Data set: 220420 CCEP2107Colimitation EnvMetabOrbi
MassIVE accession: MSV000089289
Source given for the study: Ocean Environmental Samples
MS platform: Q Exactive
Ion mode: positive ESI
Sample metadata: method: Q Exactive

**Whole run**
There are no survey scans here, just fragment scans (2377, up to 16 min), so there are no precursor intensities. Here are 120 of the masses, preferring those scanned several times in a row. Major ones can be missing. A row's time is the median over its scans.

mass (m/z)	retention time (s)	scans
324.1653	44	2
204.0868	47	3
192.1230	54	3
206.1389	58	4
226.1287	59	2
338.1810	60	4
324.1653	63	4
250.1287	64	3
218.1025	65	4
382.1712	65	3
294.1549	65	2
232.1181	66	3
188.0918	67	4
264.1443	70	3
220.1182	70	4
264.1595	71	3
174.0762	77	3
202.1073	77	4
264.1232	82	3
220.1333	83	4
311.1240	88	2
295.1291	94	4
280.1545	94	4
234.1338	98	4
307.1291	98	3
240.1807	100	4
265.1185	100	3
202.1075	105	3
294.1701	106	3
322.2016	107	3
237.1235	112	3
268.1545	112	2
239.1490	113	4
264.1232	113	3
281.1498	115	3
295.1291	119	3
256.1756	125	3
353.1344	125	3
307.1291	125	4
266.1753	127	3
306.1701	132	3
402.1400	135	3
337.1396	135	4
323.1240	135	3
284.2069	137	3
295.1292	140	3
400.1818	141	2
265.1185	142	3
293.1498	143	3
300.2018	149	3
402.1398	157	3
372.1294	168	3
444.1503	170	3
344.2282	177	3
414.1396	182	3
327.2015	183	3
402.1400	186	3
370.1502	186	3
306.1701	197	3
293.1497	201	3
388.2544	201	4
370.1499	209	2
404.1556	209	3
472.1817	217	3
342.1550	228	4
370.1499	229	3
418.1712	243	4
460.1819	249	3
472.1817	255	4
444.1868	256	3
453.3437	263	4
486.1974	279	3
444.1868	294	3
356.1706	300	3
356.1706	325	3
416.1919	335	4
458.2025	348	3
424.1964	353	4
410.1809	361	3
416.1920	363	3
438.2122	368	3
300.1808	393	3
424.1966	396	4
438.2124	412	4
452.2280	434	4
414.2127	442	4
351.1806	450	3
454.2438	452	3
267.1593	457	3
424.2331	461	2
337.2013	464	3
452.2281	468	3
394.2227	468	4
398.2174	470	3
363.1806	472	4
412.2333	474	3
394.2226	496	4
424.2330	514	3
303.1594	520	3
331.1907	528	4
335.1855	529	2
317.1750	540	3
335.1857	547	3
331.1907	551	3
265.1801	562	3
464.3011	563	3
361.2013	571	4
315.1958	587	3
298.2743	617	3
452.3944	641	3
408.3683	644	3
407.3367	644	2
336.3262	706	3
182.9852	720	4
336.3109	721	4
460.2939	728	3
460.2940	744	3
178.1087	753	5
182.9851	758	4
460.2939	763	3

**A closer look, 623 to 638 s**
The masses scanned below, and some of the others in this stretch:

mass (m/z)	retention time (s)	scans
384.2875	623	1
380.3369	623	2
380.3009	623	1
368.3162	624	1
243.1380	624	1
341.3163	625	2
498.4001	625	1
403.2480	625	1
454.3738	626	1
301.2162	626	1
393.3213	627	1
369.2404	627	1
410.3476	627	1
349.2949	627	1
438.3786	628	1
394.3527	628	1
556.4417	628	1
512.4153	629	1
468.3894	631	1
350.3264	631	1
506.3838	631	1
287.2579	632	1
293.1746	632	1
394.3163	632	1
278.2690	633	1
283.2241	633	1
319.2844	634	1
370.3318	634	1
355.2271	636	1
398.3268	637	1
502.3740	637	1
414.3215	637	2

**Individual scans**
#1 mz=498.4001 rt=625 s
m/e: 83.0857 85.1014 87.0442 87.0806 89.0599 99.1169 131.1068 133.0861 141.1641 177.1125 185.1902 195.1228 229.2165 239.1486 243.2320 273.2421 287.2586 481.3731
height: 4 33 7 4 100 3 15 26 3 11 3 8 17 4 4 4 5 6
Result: [M+NH4]+ of C25H52O8; a weak lead is CCCCCCCCCCCOCCOCCOCCOCCOCCOCCOCCO or something close to it. Confidence 0.50. Likely class: Organooxygen compounds.
Peak assignments: m/z 83.0857 C6H11+; m/z 85.1014 C6H13+; m/z 87.0442 C4H7O2+; m/z 87.0806 C5H11O+; m/z 89.0599 C4H9O2+; m/z 131.1068 C7H15O2+; m/z 133.0861 C6H13O3+; m/z 177.1125 C8H17O4+; m/z 195.1228 C8H19O5+; m/z 229.2165 C14H29O2+; m/z 481.3731 C25H53O8+ loss of NH3

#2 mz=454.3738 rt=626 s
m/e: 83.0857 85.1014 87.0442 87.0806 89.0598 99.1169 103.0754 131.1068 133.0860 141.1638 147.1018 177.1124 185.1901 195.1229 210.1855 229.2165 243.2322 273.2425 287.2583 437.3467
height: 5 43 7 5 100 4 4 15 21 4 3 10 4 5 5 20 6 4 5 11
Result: [M+NH4]+ of C23H48O7; a weak lead is CCCCCCCCCCCOCCOCCOCCOCCOCCOCCO or something close to it. Confidence 0.51. Likely class: Organooxygen compounds.
Peak assignments: m/z 83.0857 C6H11+; m/z 85.1014 C6H13+; m/z 87.0442 C4H7O2+; m/z 87.0806 C5H11O+; m/z 89.0598 C4H9O2+; m/z 99.1169 C7H15+; m/z 103.0754 C5H11O2+; m/z 131.1068 C7H15O2+; m/z 133.0860 C6H13O3+; m/z 141.1638 C10H21+; m/z 177.1124 C8H17O4+; m/z 195.1229 C8H19O5+; m/z 210.1855 C13H24NO+; m/z 229.2165 C14H29O2+; m/z 243.2322 C15H31O2+; m/z 437.3467 C23H49O7+ loss of NH3

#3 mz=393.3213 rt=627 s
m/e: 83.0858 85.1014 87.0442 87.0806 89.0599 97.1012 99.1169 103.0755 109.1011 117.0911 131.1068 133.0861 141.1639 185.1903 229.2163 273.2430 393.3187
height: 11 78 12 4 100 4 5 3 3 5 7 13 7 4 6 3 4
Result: Ion C21H45O6+, likely [M+H]+ of C21H44O6; structure open. Confidence 0.99.
Peak assignments: m/z 83.0858 C6H11+; m/z 85.1014 C6H13+; m/z 87.0442 C4H7O2+; m/z 87.0806 C5H11O+; m/z 97.1012 C7H13+; m/z 99.1169 C7H15+; m/z 117.0911 C6H13O2+; m/z 131.1068 C7H15O2+; m/z 141.1639 C10H21+; m/z 185.1903 C12H25O+; m/z 229.2163 C14H29O2+; m/z 393.3187 C21H45O6+ (precursor)

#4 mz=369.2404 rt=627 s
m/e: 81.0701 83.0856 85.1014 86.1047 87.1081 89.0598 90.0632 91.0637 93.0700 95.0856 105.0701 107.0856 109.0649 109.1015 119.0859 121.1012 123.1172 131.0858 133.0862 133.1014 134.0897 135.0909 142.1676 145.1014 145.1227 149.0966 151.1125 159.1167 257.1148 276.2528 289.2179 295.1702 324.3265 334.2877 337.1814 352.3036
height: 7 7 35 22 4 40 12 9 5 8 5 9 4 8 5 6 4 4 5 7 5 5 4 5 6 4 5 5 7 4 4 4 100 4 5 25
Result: Ion formula probably C22H34NaO3+. This ion alone may not settle the call. Some main peaks are unassigned, so the spectrum may be mixed.

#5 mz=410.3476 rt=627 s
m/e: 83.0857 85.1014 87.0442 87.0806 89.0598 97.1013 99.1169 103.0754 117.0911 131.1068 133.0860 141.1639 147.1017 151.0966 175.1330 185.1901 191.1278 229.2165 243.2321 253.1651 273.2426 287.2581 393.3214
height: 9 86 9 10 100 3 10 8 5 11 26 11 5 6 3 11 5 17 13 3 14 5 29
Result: Appears at about the same time as scan 3, and together they fit one molecule, C21H44O6, as [M+H]+ there and [M+NH4]+ here. [M+NH4]+ of C21H44O6; a weak lead is 2-[2-[2-[2-(2-undecoxyethoxy)ethoxy]ethoxy]ethoxy]ethanol, CCCCCCCCCCCOCCOCCOCCOCCOCCO or something close to it. Confidence 0.51. Likely class: Organooxygen compounds.
Peak assignments: m/z 83.0857 C6H11+; m/z 85.1014 C6H13+; m/z 87.0442 C4H7O2+; m/z 87.0806 C5H11O+; m/z 99.1169 C7H15+; m/z 103.0754 C5H11O2+; m/z 117.0911 C6H13O2+; m/z 131.1068 C7H15O2+; m/z 141.1639 C10H21+; m/z 147.1017 C7H15O3+; m/z 151.0966 C6H15O4+; m/z 185.1901 C12H25O+; m/z 191.1278 C9H19O4+; m/z 393.3214 C21H45O6+ loss of NH3

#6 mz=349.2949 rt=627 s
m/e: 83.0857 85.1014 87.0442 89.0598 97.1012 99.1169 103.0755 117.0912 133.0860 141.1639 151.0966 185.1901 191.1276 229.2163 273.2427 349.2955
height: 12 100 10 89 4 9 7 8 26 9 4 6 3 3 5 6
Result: The ion is C19H41O5+. Confidence 1.00. Likely class: Organooxygen compounds.
Peak assignments: m/z 83.0857 C6H11+; m/z 85.1014 C6H13+; m/z 87.0442 C4H7O2+; m/z 97.1012 C7H13+; m/z 99.1169 C7H15+; m/z 103.0755 C5H11O2+; m/z 117.0912 C6H13O2+; m/z 141.1639 C10H21+; m/z 185.1901 C12H25O+; m/z 273.2427 C16H33O3+ loss of C3H8O2; m/z 349.2955 C19H41O5+ (precursor)

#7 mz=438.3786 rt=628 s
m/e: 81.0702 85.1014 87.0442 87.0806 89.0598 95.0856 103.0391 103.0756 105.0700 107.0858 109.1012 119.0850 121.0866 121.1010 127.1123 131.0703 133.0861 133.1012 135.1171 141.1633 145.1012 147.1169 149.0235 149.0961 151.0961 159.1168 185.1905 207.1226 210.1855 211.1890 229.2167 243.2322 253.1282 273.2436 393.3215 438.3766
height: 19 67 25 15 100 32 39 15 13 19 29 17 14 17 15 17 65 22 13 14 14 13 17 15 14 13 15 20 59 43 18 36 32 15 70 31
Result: The ion is C23H52NO6+. Confidence 0.94. Likely class: Organooxygen compounds. A better scan would help confirm this.
Peak assignments: m/z 81.0702 C6H9+; m/z 85.1014 C6H13+; m/z 87.0442 C4H7O2+; m/z 87.0806 C5H11O+; m/z 95.0856 C7H11+; m/z 103.0391 C4H7O3+; m/z 103.0756 C5H11O2+; m/z 105.0700 C8H9+; m/z 107.0858 C8H11+; m/z 109.1012 C8H13+; m/z 119.0850 C9H11+; m/z 121.0866 C5H13O3+; m/z 121.1010 C9H13+; m/z 127.1123 C8H15O+; m/z 131.0703 C6H11O3+; m/z 133.1012 C10H13+; m/z 135.1171 C10H15+; m/z 141.1633 C10H21+; m/z 145.1012 C11H13+; m/z 147.1169 C11H15+; m/z 149.0961 C10H13O+; m/z 151.0961 C6H15O4+; m/z 159.1168 C12H15+; m/z 185.1905 C12H25O+; m/z 207.1226 C9H19O5+; m/z 210.1855 C13H24NO+; m/z 229.2167 C14H29O2+; m/z 393.3215 C21H45O6+ loss of C2H7N; m/z 438.3766 C23H52NO6+ (precursor)

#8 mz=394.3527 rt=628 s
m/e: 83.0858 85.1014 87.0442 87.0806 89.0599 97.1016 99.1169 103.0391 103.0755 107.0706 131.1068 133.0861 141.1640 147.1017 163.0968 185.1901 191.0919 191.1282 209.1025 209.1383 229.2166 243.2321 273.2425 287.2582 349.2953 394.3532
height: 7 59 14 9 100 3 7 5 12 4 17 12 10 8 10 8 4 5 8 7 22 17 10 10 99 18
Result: Ion C21H48NO5+, likely [M+NH4]+ of C21H44O5; structure open. A better scan would help confirm this. Confidence 0.84.
Peak assignments: m/z 83.0858 C6H11+; m/z 85.1014 C6H13+; m/z 87.0442 C4H7O2+; m/z 87.0806 C5H11O+; m/z 99.1169 C7H15+; m/z 103.0391 C4H7O3+; m/z 103.0755 C5H11O2+; m/z 131.1068 C7H15O2+; m/z 141.1640 C10H21+; m/z 147.1017 C7H15O3+; m/z 163.0968 C7H15O4+; m/z 185.1901 C12H25O+; m/z 191.1282 C9H19O4+; m/z 209.1383 C9H21O5+; m/z 349.2953 C19H41O5+ loss of C2H7N; m/z 394.3532 C21H48NO5+ (precursor)

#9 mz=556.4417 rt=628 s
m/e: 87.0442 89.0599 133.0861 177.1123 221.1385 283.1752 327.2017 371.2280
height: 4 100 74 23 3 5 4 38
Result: [M+NH4]+ of C28H58O9; probably Octaethylene glycol monododecyl ether, CCCCCCCCCCCCOCCOCCOCCOCCOCCOCCOCCOCCO or a near isomer. Confidence 0.75. Likely class: Organooxygen compounds.
Peak assignments: m/z 87.0442 C4H7O2+; m/z 89.0599 C4H9O2+; m/z 133.0861 C6H13O3+; m/z 177.1123 C8H17O4+; m/z 283.1752 C12H27O7+; m/z 327.2017 C14H31O8+; m/z 371.2280 C16H35O9+

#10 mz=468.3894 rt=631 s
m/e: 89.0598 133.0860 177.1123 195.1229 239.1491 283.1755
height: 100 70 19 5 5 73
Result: Ion C24H54NO7+, likely [M+NH4]+ of C24H50O7; structure open. Confidence 0.84. Likely class: Organooxygen compounds.
Ranked candidates for C24H50O7 [M+NH4]+: Hexaethylene glycol monododecyl ether, CCCCCCCCCCCCOCCOCCOCCOCCOCCOCCO: 0.29; CCCCCCCCCCC(C)OCCOCCOCCOCCOCCOCCO (in silico): 0.05; other: 0.66
Peak assignments: m/z 195.1229 C8H19O5+; m/z 239.1491 C10H23O6+; m/z 283.1755 C12H27O7+

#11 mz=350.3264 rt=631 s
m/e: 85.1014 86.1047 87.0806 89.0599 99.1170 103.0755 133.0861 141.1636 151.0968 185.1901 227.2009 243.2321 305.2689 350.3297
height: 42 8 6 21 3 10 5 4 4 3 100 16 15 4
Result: Ion formula probably C19H44NO4+. A better scan would help confirm this. Some main peaks are unassigned, so the spectrum may be mixed.

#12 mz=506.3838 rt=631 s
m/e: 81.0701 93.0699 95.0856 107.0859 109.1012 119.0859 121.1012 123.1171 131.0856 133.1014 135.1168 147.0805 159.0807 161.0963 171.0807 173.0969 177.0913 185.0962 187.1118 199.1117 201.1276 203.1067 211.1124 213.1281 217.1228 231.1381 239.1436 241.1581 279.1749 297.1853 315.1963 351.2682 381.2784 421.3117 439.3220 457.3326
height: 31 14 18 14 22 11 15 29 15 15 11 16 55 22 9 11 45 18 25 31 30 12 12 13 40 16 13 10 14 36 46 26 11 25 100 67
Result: Ion C30H52NO5+, likely [M+NH4]+ of C30H48O5; structure open. Confidence 0.95.
Peak assignments: m/z 81.0701 C6H9+; m/z 93.0699 C7H9+; m/z 95.0856 C7H11+; m/z 107.0859 C8H11+; m/z 109.1012 C8H13+; m/z 119.0859 C9H11+; m/z 121.1012 C9H13+; m/z 123.1171 C9H15+; m/z 131.0856 C10H11+; m/z 133.1014 C10H13+; m/z 135.1168 C10H15+; m/z 147.0805 C10H11O+; m/z 159.0807 C11H11O+; m/z 161.0963 C11H13O+; m/z 171.0807 C12H11O+; m/z 173.0969 C12H13O+; m/z 177.0913 C11H13O2+; m/z 185.0962 C13H13O+; m/z 187.1118 C13H15O+; m/z 199.1117 C14H15O+; m/z 201.1276 C14H17O+; m/z 203.1067 C13H15O2+; m/z 211.1124 C15H15O+; m/z 213.1281 C15H17O+; m/z 217.1228 C14H17O2+; m/z 231.1381 C15H19O2+; m/z 239.1436 C17H19O+; m/z 241.1581 C17H21O+; m/z 421.3117 C29H41O2+; m/z 439.3220 C29H43O3+; m/z 457.3326 C29H45O4+

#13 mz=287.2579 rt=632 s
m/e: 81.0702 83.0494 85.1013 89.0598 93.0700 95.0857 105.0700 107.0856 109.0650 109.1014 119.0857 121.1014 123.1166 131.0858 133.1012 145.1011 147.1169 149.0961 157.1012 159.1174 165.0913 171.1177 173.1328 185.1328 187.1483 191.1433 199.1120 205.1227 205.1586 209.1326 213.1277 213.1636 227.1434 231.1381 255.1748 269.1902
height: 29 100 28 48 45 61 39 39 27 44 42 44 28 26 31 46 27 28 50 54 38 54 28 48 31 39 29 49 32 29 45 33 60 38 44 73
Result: The ion is C17H35O3+. A better scan would help confirm this.

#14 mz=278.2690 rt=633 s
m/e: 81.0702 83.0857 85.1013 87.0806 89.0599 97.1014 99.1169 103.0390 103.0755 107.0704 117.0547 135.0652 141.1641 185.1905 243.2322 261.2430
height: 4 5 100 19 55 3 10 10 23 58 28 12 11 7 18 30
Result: Ion C15H36NO3+, likely [M+NH4]+ of C15H32O3; structure open. Confidence 0.89.
Ranked candidates for C15H32O3 [M+NH4]+: 2-(2-undecoxyethoxy)ethanol, CCCCCCCCCCCOCCOCCO: 0.40; 2-[2-(9-methyldecoxy)ethoxy]ethanol, CC(C)CCCCCCCCOCCOCCO: 0.05; other: 0.55
Peak assignments: m/z 83.0857 C6H11+; m/z 85.1013 C6H13+; m/z 87.0806 C5H11O+; m/z 99.1169 C7H15+; m/z 103.0755 C5H11O2+; m/z 107.0704 C4H11O3+; m/z 141.1641 C10H21+; m/z 185.1905 C12H25O+; m/z 243.2322 C15H31O2+ loss of H2O + NH3; m/z 261.2430 C15H33O3+ loss of NH3

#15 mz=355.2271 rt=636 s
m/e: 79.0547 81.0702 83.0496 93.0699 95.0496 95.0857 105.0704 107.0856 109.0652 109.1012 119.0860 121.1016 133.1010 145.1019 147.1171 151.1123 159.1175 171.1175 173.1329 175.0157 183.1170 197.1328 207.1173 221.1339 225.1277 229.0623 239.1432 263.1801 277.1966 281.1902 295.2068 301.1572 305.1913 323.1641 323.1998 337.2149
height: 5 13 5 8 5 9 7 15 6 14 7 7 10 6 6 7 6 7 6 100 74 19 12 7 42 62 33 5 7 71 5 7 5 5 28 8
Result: The ion is C23H31O3+. Confidence 1.00.
Peak assignments: m/z 79.0547 C6H7+; m/z 81.0702 C6H9+; m/z 83.0496 C5H7O+; m/z 93.0699 C7H9+; m/z 95.0496 C6H7O+; m/z 95.0857 C7H11+; m/z 105.0704 C8H9+; m/z 107.0856 C8H11+; m/z 109.0652 C7H9O+; m/z 109.1012 C8H13+; m/z 119.0860 C9H11+; m/z 121.1016 C9H13+; m/z 133.1010 C10H13+; m/z 145.1019 C11H13+; m/z 147.1171 C11H15+; m/z 151.1123 C10H15O+; m/z 159.1175 C12H15+; m/z 171.1175 C13H15+; m/z 173.1329 C13H17+; m/z 183.1170 C14H15+; m/z 197.1328 C15H17+; m/z 207.1173 C16H15+; m/z 225.1277 C16H17O+; m/z 239.1432 C17H19O+; m/z 263.1801 C20H23+ loss of C3H8O3; m/z 281.1902 C20H25O+ loss of C3H6O2; m/z 295.2068 C21H27O+ loss of C2H4O2; m/z 305.1913 C22H25O+; m/z 323.1998 C22H27O2+ loss of CH4O

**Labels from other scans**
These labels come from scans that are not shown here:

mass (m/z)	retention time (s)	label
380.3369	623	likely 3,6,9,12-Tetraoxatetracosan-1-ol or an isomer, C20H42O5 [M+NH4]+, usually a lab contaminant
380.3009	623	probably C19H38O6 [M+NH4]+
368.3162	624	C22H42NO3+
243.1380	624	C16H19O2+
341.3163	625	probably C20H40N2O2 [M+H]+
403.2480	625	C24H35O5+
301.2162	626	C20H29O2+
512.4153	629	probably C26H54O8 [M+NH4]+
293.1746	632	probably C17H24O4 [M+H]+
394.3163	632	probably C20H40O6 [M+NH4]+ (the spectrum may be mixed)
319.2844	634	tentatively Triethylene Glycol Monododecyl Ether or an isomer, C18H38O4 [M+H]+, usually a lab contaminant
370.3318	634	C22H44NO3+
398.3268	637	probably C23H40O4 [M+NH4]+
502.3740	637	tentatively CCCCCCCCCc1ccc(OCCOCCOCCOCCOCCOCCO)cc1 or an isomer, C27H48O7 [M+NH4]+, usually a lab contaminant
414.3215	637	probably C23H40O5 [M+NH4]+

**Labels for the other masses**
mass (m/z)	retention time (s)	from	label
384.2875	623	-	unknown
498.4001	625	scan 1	tentatively CCCCCCCCCCCOCCOCCOCCOCCOCCOCCOCCO or an isomer, C25H52O8 [M+NH4]+, usually a lab contaminant
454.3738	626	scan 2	tentatively CCCCCCCCCCCOCCOCCOCCOCCOCCOCCO or an isomer, C23H48O7 [M+NH4]+, usually a lab contaminant
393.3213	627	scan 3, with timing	probably [M+H]+ of the molecule that gives 410.3476 (C21H44O6), usually a lab contaminant
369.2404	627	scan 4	tentatively C22H34NaO3+ (the spectrum may be mixed)
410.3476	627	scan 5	tentatively 2-[2-[2-[2-(2-undecoxyethoxy)ethoxy]ethoxy]ethoxy]ethanol or an isomer, C21H44O6 [M+NH4]+, usually a lab contaminant
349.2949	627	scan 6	C19H41O5+
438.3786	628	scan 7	probably C23H52NO6+
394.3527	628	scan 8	probably C21H44O5 [M+NH4]+
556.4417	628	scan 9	likely Octaethylene glycol monododecyl ether or an isomer, C28H58O9 [M+NH4]+, usually a lab contaminant
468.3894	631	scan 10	probably C24H50O7 [M+NH4]+
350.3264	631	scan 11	tentatively C19H44NO4+ (the spectrum may be mixed)
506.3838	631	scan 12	probably C30H48O5 [M+NH4]+
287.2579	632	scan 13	probably C17H35O3+
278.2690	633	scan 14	probably C15H32O3 [M+NH4]+
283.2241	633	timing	probably [M+Na]+ of the molecule that gives 278.2690 (C15H32O3)
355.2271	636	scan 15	C23H31O3+

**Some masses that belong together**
- At 627 s, 2 masses probably come from one molecule, tentatively 2-[2-[2-[2-(2-undecoxyethoxy)ethoxy]ethoxy]ethoxy]ethanol or an isomer (C21H44O6), usually a lab contaminant: 410.3476 [M+NH4]+ and 393.3213 [M+H]+.
- At 633 s, 2 masses probably come from one molecule, C15H32O3: 278.2690 [M+NH4]+ and 283.2241 [M+Na]+.